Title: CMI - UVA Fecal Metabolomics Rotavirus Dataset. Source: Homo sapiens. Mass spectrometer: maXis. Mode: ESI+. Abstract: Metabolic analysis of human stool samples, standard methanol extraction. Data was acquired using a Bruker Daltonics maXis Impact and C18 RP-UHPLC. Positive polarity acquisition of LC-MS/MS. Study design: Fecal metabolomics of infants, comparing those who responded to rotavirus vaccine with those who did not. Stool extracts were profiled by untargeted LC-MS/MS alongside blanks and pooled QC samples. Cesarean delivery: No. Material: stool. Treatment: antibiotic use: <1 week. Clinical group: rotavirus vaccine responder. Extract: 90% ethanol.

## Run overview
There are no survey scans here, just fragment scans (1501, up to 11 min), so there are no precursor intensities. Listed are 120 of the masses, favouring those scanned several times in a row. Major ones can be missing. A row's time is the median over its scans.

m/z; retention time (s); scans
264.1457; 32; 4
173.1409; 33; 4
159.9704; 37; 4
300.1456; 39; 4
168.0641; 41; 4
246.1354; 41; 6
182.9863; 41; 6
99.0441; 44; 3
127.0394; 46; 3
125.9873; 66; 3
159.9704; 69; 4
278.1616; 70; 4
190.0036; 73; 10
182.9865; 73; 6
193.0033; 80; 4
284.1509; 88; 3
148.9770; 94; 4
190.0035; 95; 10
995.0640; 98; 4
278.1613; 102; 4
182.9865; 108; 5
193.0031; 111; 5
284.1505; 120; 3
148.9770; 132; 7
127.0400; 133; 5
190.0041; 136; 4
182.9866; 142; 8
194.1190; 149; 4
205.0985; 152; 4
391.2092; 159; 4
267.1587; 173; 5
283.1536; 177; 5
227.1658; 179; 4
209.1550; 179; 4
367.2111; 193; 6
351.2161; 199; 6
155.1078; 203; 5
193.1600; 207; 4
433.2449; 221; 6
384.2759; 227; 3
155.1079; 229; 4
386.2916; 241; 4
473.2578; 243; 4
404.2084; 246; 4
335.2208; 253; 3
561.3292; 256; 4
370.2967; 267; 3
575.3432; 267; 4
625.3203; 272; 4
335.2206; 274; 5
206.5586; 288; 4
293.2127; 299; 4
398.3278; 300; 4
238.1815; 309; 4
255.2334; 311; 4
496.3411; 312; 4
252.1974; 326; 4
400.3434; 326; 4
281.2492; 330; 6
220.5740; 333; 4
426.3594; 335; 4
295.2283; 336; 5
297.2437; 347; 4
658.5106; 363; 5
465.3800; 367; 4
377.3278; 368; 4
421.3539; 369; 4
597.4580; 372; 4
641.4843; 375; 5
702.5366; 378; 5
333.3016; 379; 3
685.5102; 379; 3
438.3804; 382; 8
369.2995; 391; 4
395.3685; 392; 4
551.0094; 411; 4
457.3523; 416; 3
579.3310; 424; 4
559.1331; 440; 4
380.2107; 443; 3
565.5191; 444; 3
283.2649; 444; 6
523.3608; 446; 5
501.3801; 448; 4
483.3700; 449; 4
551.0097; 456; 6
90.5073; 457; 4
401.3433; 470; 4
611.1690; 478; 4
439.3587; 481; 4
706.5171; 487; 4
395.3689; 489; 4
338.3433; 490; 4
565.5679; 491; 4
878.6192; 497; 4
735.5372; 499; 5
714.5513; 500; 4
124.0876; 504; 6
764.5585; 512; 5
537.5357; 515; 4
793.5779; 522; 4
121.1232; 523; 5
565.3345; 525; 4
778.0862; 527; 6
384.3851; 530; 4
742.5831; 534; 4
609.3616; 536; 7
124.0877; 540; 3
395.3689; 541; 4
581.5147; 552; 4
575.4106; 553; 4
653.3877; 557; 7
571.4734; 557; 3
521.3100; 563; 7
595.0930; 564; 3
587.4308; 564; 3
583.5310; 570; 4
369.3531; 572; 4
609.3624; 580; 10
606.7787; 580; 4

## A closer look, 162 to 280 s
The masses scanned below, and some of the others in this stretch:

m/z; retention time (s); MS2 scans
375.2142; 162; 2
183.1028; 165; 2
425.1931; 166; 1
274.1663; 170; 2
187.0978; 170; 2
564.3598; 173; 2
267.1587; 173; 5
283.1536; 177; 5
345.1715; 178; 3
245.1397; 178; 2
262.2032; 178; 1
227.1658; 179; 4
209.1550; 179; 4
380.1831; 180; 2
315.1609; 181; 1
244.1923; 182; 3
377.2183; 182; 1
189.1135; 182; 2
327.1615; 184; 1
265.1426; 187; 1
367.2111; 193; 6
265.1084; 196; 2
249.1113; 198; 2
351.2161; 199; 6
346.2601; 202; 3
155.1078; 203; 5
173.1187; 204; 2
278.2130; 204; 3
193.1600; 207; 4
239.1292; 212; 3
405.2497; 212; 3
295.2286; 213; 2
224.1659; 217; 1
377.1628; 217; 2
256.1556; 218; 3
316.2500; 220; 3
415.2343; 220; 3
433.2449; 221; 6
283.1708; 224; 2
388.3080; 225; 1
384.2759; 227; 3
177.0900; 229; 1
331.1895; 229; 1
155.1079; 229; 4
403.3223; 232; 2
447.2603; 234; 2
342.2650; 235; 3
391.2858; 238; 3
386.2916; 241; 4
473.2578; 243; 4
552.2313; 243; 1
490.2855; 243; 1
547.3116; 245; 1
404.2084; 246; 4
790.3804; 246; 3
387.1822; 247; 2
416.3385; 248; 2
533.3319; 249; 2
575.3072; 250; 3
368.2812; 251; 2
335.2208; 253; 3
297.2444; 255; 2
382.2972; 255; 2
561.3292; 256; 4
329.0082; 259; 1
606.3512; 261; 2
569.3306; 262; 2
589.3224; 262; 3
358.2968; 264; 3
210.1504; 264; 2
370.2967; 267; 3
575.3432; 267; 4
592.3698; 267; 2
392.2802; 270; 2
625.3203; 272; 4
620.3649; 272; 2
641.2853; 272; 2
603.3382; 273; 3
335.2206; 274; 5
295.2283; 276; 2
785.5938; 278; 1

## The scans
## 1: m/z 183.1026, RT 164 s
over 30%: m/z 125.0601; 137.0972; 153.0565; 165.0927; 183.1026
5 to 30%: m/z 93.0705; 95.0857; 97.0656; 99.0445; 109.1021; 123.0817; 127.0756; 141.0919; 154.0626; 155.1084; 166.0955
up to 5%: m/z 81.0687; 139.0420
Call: Composition C10H15O3+; not identified further.
Peaks: m/z 183.1026 precursor; m/z 165.0927 C10H13O2+ loss of H2O; m/z 155.1084 C9H15O2+ loss of CO; m/z 141.0919 C8H13O2+ loss of C2H2O; m/z 137.0972 C9H13O+ loss of CH2O2; m/z 127.0756 C7H11O2+ loss of C3H4O; m/z 125.0601 C7H9O2+ loss of C3H6O; m/z 123.0817 C8H11O+ loss of C2H4O2; m/z 109.1021 C8H13+ loss of C2H2O3; m/z 99.0445 C5H7O2+ loss of C5H8O; m/z 97.0656 C6H9O+ loss of C4H6O2; m/z 95.0857 C7H11+ loss of C3H4O3; m/z 93.0705 C7H9+ loss of C3H6O3

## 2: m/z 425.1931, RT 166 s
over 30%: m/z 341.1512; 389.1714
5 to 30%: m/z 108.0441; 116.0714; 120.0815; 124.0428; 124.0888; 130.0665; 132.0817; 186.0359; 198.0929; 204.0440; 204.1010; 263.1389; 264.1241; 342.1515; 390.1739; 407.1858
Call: Likely formula C20H28N2O8 ([M+H]+, ion C20H29N2O8+). Class: Carboxylic acids and derivatives.
Structure candidates for C20H28N2O8 [M+H]+, most likely first: 0.11 O=C(CNC(Cc1ccccc1)C(=O)N1CCCC1C(=O)O)C(O)C(O)C(O)CO (in silico); 0.04 O=C(O)C1CCCN1C(=O)C(Cc1ccccc1)NCC1(O)OC(CO)C(O)C1O (in silico); 0.85 other
Peaks: m/z 407.1858 C20H27N2O7+ loss of H2O; m/z 389.1714 C20H25N2O6+ loss of 2 H2O; m/z 341.1512 C19H21N2O4+; m/z 264.1241 C14H18NO4+; m/z 204.0440 C11H8O4+•; m/z 198.0929 C13H12NO+; m/z 132.0817 C9H10N+; m/z 130.0665 C9H8N+; m/z 120.0815 C8H10N+; m/z 116.0714 C5H10NO2+; m/z 108.0441 C6H6NO+

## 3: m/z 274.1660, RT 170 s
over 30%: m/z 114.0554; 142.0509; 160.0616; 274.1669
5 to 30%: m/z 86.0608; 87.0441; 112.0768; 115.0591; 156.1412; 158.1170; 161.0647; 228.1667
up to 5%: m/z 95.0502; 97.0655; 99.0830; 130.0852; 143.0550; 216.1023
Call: Likely formula C13H23NO5 ([M+H]+, ion C13H24NO5+).
Structure candidates for C13H23NO5 [M+H]+, most likely first: 0.21 CCCCCC(=O)CC(NCCCC(=O)O)C(=O)O (in silico); 0.79 other
Peaks: m/z 274.1669 precursor; m/z 160.0616 C6H10NO4+; m/z 142.0509 C6H8NO3+; m/z 114.0554 C5H8NO2+; m/z 112.0768 C6H10NO+; m/z 97.0655 C6H9O+; m/z 87.0441 C4H7O2+; m/z 86.0608 C4H8NO+

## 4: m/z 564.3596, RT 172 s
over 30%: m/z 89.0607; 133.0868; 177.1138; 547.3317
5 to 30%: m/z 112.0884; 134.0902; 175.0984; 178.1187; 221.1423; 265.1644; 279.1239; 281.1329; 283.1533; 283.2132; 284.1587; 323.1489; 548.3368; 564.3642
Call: Best structure, with high confidence: dodecaethylene glycol, OCCOCCOCCOCCOCCOCCOCCOCCOCCOCCOCCOCCO (C24H50O13, [M+NH4]+).
Structure candidates for C24H50O13 [M+NH4]+, most likely first: 0.92 dodecaethylene glycol, OCCOCCOCCOCCOCCOCCOCCOCCOCCOCCOCCOCCO; 0.08 other
Peaks: m/z 564.3642 precursor; m/z 284.1587 C22H20+•; m/z 279.1239 C15H19O5+; m/z 221.1423 C13H19NO2+•; m/z 177.1138 C8H17O4+ from *CCOCCOCCOCCO; m/z 175.0984 C8H15O4+; m/z 133.0868 C6H13O3+ from *CCOCCOCCO; m/z 89.0607 C4H9O2+ from *CCOCCO

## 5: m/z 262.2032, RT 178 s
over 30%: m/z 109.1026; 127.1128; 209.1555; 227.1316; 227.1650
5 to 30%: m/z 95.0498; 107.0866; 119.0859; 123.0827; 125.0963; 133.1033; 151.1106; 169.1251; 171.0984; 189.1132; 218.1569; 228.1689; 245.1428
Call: Likely formula C13H24O4 ([M+NH4]+, ion C13H28NO4+).
Peaks: m/z 227.1650 C13H23O3+ loss of H2O + NH3; m/z 209.1555 C13H21O2+ loss of 2 H2O + NH3; m/z 189.1132 C9H17O4+ loss of C4H11N; m/z 127.1128 C8H15O+; m/z 125.0963 C8H13O+; m/z 119.0859 C9H11+; m/z 109.1026 C8H13+; m/z 107.0866 C8H11+; m/z 95.0498 C6H7O+

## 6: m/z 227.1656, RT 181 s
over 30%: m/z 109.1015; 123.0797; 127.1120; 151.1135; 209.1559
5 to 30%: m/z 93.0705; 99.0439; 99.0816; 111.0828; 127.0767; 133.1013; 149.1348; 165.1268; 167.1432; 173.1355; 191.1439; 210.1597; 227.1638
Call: Comes out with scan 5, and together they fit one molecule, C13H24O4, as [M+NH4]+ there and [M+H-H2O]+ here. That would make the ion C13H23O3+.
Peaks: m/z 227.1638 precursor; m/z 209.1559 C13H21O2+ loss of H2O; m/z 191.1439 C13H19O+ loss of 2 H2O; m/z 167.1432 C11H19O+ loss of C2H4O2; m/z 151.1135 C10H15O+ loss of C3H8O2; m/z 133.1013 C10H13+; m/z 127.1120 C8H15O+; m/z 127.0767 C7H11O2+; m/z 109.1015 C8H13+; m/z 99.0816 C6H11O+; m/z 99.0439 C5H7O2+; m/z 93.0705 C7H9+

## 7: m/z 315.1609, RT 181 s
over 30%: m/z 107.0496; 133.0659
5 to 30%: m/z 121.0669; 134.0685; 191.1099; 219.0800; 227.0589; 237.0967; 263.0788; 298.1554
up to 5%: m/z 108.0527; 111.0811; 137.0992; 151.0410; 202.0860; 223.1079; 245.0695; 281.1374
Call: Likely formula C19H22O4 ([M+H]+, ion C19H23O4+).
Peaks: m/z 133.0659 C9H9O+; m/z 111.0811 C7H11O+; m/z 107.0496 C7H7O+

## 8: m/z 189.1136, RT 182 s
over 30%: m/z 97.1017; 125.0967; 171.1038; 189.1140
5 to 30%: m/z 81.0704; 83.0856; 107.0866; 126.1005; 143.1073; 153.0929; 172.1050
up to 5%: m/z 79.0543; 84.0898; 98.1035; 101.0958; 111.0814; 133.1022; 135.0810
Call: [M+H]+ of Azelaic acid (C9H16O4); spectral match. O=C(O)CCCCCCCC(=O)O Lipid shorthand: FA 9:1;O2. Isomers are not excluded.
Peaks: m/z 189.1140 precursor; m/z 143.1073 C8H15O2+ loss of CH2O2; m/z 135.0810 C9H11O+ loss of 3 H2O; m/z 125.0967 C8H13O+ loss of CH2O2 + H2O; m/z 107.0866 C8H11+; m/z 97.1017 C7H13+ loss of C2H4O4; m/z 83.0856 C6H11+

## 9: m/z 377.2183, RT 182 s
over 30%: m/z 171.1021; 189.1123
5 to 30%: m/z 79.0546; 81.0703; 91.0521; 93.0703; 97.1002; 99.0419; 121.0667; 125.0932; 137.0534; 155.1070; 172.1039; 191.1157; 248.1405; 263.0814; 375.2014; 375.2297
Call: Elutes with scan 8, and the two masses fit one molecule, C9H16O4, as [M+H]+ there and [2M+H]+ here. The ion is then C18H33O8+.
Peaks: m/z 189.1123 C9H17O4+; m/z 171.1021 C9H15O3+; m/z 155.1070 C9H15O2+; m/z 93.0703 C7H9+; m/z 81.0703 C6H9+; m/z 79.0546 C6H7+

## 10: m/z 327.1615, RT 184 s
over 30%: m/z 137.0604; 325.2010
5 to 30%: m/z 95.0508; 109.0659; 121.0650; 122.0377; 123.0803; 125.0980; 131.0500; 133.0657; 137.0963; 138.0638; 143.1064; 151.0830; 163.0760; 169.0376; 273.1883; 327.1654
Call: Composition C20H23O4+; not identified further. A better scan would help confirm this. Some main peaks are unassigned, so the spectrum may be mixed.

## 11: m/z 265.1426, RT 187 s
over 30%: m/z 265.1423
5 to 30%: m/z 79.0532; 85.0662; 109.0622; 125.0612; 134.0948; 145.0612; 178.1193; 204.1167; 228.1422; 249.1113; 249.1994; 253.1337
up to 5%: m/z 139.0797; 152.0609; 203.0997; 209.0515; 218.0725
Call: Tentative composition C13H22NaO4+. This ion alone may not settle the call.

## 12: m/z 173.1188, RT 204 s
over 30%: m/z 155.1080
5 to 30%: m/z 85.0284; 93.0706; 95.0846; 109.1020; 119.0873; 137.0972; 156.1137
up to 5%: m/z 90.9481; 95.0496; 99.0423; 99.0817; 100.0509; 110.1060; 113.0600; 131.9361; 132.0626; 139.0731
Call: Likely formula C9H16O3 ([M+H]+, ion C9H17O3+).
Structure candidates for C9H16O3 [M+H]+, most likely first: 0.20 4-oxononanoic acid, CCCCCC(=O)CCC(=O)O; 0.06 6-(2-hydroxybutyl)oxan-2-one, CCC(O)CC1CCCC(=O)O1; 0.74 other
Peaks: m/z 155.1080 C9H15O2+ loss of H2O; m/z 137.0972 C9H13O+ loss of 2 H2O; m/z 109.1020 C8H13+ loss of CH2O2 + H2O; m/z 93.0706 C7H9+; m/z 85.0284 C4H5O2+ loss of C5H12O

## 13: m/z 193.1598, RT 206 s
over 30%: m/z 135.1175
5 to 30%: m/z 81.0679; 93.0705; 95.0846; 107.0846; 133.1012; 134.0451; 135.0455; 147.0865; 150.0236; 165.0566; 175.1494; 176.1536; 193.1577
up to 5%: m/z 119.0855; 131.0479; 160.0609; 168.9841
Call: Composition C13H21O+; not identified further.
Structure candidates for C13H20O [M+H]+, most likely first: 0.21 Ionone, CC(=O)C=CC1C(C)=CCCC1(C)C; 0.13 beta-ionone, CC(=O)C=CC1=C(C)CCCC1(C)C; 0.09 pseudoionone, CC(=O)C=CC=C(C)CCC=C(C)C; 0.08 gamma-ionone, C=C1CCCC(C)(C)C1C=CC(C)=O; 0.49 other
Peaks: m/z 193.1577 precursor; m/z 175.1494 C13H19+ loss of H2O; m/z 135.1175 C10H15+ loss of C3H6O; m/z 133.1012 C10H13+ loss of C3H8O; m/z 119.0855 C9H11+ loss of C4H10O; m/z 93.0705 C7H9+

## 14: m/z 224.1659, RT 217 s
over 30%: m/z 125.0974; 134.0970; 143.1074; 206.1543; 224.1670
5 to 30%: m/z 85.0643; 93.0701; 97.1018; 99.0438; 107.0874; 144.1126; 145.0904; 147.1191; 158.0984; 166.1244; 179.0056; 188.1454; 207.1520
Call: Likely formula C13H21NO2 ([M+H]+, ion C13H22NO2+).
Peaks: m/z 224.1670 precursor; m/z 206.1543 C13H20NO+ loss of H2O; m/z 188.1454 C13H18N+ loss of 2 H2O; m/z 166.1244 C10H16NO+ loss of C3H6O; m/z 143.1074 C8H15O2+ loss of C5H7N; m/z 134.0970 C9H12N+ loss of C4H10O2; m/z 125.0974 C8H13O+ loss of C5H9NO; m/z 99.0438 C5H7O2+; m/z 97.1018 C7H13+; m/z 93.0701 C7H9+; m/z 85.0643 C5H9O+

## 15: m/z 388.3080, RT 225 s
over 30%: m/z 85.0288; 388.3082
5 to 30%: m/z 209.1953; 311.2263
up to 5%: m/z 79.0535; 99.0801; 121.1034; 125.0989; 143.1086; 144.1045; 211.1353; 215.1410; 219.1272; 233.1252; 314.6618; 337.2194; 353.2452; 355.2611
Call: Composition C21H42NO5+; not identified further. Class: Fatty Acyls.
Peaks: m/z 388.3082 precursor; m/z 211.1353 C12H19O3+; m/z 99.0801 C6H11O+; m/z 85.0288 C4H5O2+

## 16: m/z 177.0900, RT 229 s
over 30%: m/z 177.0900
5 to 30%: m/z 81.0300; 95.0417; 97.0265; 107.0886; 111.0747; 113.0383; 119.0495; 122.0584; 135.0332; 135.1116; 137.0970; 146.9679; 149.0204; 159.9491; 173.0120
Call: Tentative composition C9H14NaO2+. This ion alone may not settle the call.

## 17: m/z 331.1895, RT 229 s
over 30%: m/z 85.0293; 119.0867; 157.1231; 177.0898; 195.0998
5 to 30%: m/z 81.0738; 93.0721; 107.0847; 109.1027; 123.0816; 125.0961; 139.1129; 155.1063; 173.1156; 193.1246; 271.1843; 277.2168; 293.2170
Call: Tentative composition C18H28NaO4+.
Peaks: m/z 195.0998 C9H16NaO3+; m/z 177.0898 C9H14NaO2+; m/z 157.1231 C9H17O2+; m/z 139.1129 C9H15O+; m/z 125.0961 C8H13O+; m/z 123.0816 C8H11O+; m/z 119.0867 C9H11+; m/z 109.1027 C8H13+; m/z 85.0293 C4H5O2+

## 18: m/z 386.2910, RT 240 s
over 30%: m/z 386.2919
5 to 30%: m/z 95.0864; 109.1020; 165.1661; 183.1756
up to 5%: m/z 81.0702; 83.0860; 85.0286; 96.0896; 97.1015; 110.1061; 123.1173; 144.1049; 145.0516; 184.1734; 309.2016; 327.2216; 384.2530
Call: Composition C21H40NO5+; not identified further.
Peaks: m/z 386.2919 precursor; m/z 183.1756 C12H23O+; m/z 123.1173 C9H15+; m/z 109.1020 C8H13+; m/z 97.1015 C7H13+; m/z 95.0864 C7H11+; m/z 85.0286 C4H5O2+; m/z 83.0860 C6H11+; m/z 81.0702 C6H9+

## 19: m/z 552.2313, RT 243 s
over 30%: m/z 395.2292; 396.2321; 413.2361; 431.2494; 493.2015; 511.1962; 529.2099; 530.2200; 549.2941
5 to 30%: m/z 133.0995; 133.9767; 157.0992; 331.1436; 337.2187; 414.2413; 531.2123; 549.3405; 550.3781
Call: Not annotated.

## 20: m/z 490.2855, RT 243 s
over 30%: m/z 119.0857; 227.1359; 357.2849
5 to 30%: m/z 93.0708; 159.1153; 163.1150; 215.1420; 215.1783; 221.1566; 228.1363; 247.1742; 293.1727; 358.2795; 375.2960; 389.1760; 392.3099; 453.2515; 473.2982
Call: Tentative composition C24H44NO7S+.
Peaks: m/z 375.2960 C21H43O3S+; m/z 358.2795 C20H40NO2S+; m/z 357.2849 C21H41O2S+; m/z 247.1742 C13H27O2S+; m/z 119.0857 C9H11+; m/z 93.0708 C7H9+

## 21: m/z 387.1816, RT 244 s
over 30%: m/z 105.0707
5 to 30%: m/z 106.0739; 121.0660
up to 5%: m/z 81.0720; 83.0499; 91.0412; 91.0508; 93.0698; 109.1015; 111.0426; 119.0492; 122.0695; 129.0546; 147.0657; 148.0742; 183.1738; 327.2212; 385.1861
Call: Likely formula C22H26O6 ([M+H]+, ion C22H27O6+).
Structure candidates for C22H26O6 [M+H]+, most likely first: 0.51 Cc1ccc(C2OC3COC(c4ccc(C)cc4)OC3C(C(O)CO)O2)cc1; 0.05 Cc1ccc(C2OCC(C3OC(c4ccc(C)cc4)OC3C(O)CO)O2)cc1; 0.04 Cc1ccc(C2OCC(C(O)C(O)C3COC(c4ccc(C)cc4)O3)O2)cc1; 0.40 other
Peaks: m/z 129.0546 C6H9O3+; m/z 121.0660 C8H9O+; m/z 105.0707 C8H9+

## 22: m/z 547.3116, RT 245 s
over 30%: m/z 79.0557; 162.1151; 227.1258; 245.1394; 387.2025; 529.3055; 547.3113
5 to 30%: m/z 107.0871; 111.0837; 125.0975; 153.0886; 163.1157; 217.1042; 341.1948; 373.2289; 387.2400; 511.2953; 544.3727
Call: Low-mass fragments fit 125.0975 C8H13O+, 107.0871 C8H11+.

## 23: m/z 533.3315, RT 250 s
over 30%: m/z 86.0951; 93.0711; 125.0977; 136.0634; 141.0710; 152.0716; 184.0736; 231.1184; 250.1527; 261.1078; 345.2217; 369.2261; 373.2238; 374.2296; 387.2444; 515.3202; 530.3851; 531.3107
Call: Neutral losses: H2O to 515.3202. Low-mass fragments fit 152.0716 C8H10NO2+, 141.0710 C11H9+, 125.0977 C8H13O+, 93.0711 C7H9+.

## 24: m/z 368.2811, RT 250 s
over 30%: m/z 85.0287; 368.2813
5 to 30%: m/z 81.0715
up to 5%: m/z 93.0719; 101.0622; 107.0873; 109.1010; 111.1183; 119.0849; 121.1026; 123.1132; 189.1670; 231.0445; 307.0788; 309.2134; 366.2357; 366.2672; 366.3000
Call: Composition C21H38NO4+; not identified further. Class: Fatty Acyls.
Peaks: m/z 368.2813 precursor; m/z 121.1026 C9H13+; m/z 111.1183 C8H15+; m/z 109.1010 C8H13+; m/z 85.0287 C4H5O2+

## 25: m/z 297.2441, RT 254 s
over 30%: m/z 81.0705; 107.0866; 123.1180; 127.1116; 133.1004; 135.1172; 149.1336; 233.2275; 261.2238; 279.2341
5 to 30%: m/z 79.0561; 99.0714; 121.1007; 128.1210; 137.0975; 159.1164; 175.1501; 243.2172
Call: Composition C18H33O3+; not identified further.
Peaks: m/z 279.2341 C18H31O2+ loss of H2O; m/z 261.2238 C18H29O+ loss of 2 H2O; m/z 233.2275 C17H29+ loss of CH2O2 + H2O; m/z 149.1336 C11H17+; m/z 137.0975 C9H13O+; m/z 135.1172 C10H15+; m/z 127.1116 C8H15O+; m/z 123.1180 C9H15+; m/z 107.0866 C8H11+; m/z 81.0705 C6H9+

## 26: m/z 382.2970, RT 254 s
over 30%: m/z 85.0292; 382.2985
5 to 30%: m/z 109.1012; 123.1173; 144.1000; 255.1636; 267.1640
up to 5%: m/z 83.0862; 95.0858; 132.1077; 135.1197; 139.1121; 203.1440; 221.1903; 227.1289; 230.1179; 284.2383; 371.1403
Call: Composition C22H40NO4+; not identified further.
Peaks: m/z 382.2985 precursor; m/z 284.2383 C20H30N+; m/z 227.1289 C12H19O4+; m/z 221.1903 C15H25O+; m/z 203.1440 C14H19O+; m/z 139.1121 C9H15O+; m/z 123.1173 C9H15+; m/z 109.1012 C8H13+; m/z 95.0858 C7H11+; m/z 85.0292 C4H5O2+; m/z 83.0862 C6H11+

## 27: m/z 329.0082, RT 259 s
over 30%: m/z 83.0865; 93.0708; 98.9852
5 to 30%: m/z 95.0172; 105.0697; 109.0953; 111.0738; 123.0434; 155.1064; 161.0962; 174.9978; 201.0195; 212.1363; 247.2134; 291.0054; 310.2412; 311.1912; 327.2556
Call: Low-mass fragments fit 105.0697 C8H9+, 93.0708 C7H9+, 83.0865 C6H11+.

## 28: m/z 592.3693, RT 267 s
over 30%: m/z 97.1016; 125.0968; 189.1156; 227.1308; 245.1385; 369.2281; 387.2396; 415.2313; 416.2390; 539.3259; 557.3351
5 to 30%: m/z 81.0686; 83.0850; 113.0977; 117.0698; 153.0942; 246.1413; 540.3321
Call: Composition C29H54NO11+; not identified further.
Peaks: m/z 557.3351 C29H49O10+ loss of H2O + NH3; m/z 540.3321 C29H48O9+•; m/z 539.3259 C29H47O9+ loss of 2 H2O + NH3; m/z 387.2396 C20H35O7+; m/z 369.2281 C20H33O6+; m/z 245.1385 C12H21O5+; m/z 227.1308 C15H17NO+•; m/z 189.1156 C12H15NO+•; m/z 125.0968 C8H13O+; m/z 117.0698 C9H9+; m/z 113.0977 C7H13O+; m/z 97.1016 C7H13+; m/z 83.0850 C6H11+

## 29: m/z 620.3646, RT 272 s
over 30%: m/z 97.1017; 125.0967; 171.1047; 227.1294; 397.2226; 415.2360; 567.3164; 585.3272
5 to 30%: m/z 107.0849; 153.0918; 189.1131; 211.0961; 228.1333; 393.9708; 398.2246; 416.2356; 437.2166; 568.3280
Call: Composition C30H54NO12+; not identified further.
Peaks: m/z 585.3272 C30H49O11+ loss of H2O + NH3; m/z 568.3280 C30H48O10+•; m/z 567.3164 C30H47O10+ loss of 2 H2O + NH3; m/z 415.2360 C21H35O8+; m/z 397.2226 C21H33O7+; m/z 227.1294 C12H19O4+; m/z 189.1131 C9H17O4+; m/z 171.1047 C12H13N+•; m/z 153.0918 C9H13O2+; m/z 125.0967 C8H13O+; m/z 97.1017 C7H13+

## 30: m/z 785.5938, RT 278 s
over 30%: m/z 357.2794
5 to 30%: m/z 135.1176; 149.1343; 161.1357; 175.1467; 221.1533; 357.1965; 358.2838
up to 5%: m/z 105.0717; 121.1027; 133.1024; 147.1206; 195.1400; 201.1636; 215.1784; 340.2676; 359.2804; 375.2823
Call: Composition C48H81O8+; not identified further. Class: Steroids and steroid derivatives.
Peaks: m/z 359.2804 C20H39O5+; m/z 357.2794 C24H37O2+; m/z 195.1400 C12H19O2+; m/z 149.1343 C11H17+; m/z 135.1176 C10H15+; m/z 133.1024 C10H13+

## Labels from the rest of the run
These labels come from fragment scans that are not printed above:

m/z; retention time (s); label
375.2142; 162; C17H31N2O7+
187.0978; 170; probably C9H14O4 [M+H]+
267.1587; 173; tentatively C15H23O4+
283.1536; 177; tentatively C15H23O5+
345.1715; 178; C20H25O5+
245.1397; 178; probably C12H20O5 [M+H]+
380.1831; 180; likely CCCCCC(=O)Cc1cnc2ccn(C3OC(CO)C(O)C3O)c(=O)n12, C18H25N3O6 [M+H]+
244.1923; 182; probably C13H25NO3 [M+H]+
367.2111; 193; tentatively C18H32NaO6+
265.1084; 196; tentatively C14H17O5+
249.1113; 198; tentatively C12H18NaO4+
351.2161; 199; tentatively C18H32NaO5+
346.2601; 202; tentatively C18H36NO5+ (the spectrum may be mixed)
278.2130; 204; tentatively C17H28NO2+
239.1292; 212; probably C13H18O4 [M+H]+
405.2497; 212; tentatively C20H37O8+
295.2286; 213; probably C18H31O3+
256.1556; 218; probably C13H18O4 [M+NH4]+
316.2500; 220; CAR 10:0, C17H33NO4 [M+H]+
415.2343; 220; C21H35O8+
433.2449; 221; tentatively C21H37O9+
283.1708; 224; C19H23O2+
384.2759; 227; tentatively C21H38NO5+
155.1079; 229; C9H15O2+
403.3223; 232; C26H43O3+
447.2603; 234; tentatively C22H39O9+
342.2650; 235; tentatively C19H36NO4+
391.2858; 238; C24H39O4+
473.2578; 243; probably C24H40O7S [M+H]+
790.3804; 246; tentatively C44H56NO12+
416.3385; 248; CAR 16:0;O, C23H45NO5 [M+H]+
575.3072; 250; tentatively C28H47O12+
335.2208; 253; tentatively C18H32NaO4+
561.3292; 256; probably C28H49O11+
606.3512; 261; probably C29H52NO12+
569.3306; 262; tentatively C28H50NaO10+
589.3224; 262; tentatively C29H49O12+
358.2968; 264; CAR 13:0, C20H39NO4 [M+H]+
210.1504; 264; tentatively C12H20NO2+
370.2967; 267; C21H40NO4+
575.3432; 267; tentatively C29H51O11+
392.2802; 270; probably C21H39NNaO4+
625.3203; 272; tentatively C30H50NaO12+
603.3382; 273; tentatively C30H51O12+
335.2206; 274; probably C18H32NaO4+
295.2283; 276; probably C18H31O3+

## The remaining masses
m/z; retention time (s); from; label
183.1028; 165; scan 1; C10H15O3+
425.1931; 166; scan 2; probably C20H28N2O8 [M+H]+
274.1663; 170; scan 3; probably C13H23NO5 [M+H]+
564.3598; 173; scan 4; dodecaethylene glycol, C24H50O13 [M+NH4]+, usually a lab contaminant
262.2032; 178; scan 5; probably C13H24O4 [M+NH4]+
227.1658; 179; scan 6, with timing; probably [M+H-H2O]+ of the molecule that gives 262.2032 (C13H24O4)
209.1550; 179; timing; probably [M+H-2H2O]+ of the molecule that gives 262.2032 (C13H24O4)
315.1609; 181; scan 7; probably C19H22O4 [M+H]+
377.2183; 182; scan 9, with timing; probably [2M+H]+ of the molecule that gives 189.1135 (putatively Azelaic acid)
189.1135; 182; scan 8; putatively Azelaic acid, C9H16O4 [M+H]+
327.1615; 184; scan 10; probably C20H23O4+ (the spectrum may be mixed)
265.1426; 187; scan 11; tentatively C13H22NaO4+
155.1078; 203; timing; probably [M+H-H2O]+ of the molecule that gives 173.1187 (C9H16O3)
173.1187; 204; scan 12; probably C9H16O3 [M+H]+
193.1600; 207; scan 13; C13H21O+
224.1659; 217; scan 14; probably C13H21NO2 [M+H]+
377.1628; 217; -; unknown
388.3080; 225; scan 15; C21H42NO5+
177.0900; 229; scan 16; tentatively C9H14NaO2+
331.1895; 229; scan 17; tentatively C18H28NaO4+
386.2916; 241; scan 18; C21H40NO5+
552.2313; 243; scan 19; unknown
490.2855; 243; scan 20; tentatively C24H44NO7S+
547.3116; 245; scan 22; unknown
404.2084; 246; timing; probably [M+NH4]+ of the molecule that gives 387.1822 (C22H26O6)
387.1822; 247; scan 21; probably C22H26O6 [M+H]+
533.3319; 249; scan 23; unknown
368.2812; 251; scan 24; C21H38NO4+
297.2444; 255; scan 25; C18H33O3+
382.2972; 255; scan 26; C22H40NO4+
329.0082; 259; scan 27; unknown
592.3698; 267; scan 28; C29H54NO11+
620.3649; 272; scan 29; C30H54NO12+
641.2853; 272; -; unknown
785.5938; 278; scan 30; C48H81O8+

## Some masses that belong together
- At 178 s, 3 masses probably come from one molecule, C13H24O4: 262.2032 [M+NH4]+, 227.1658 [M+H-H2O]+ and 209.1550 [M+H-2H2O]+.
- At 182 s, 2 masses probably come from one molecule, putatively Azelaic acid (C9H16O4): 189.1135 [M+H]+ and 377.2183 [2M+H]+.
- At 204 s, 2 masses probably come from one molecule, C9H16O3: 173.1187 [M+H]+ and 155.1078 [M+H-H2O]+.
- At 247 s, 2 masses probably come from one molecule, C22H26O6: 387.1822 [M+H]+ and 404.2084 [M+NH4]+.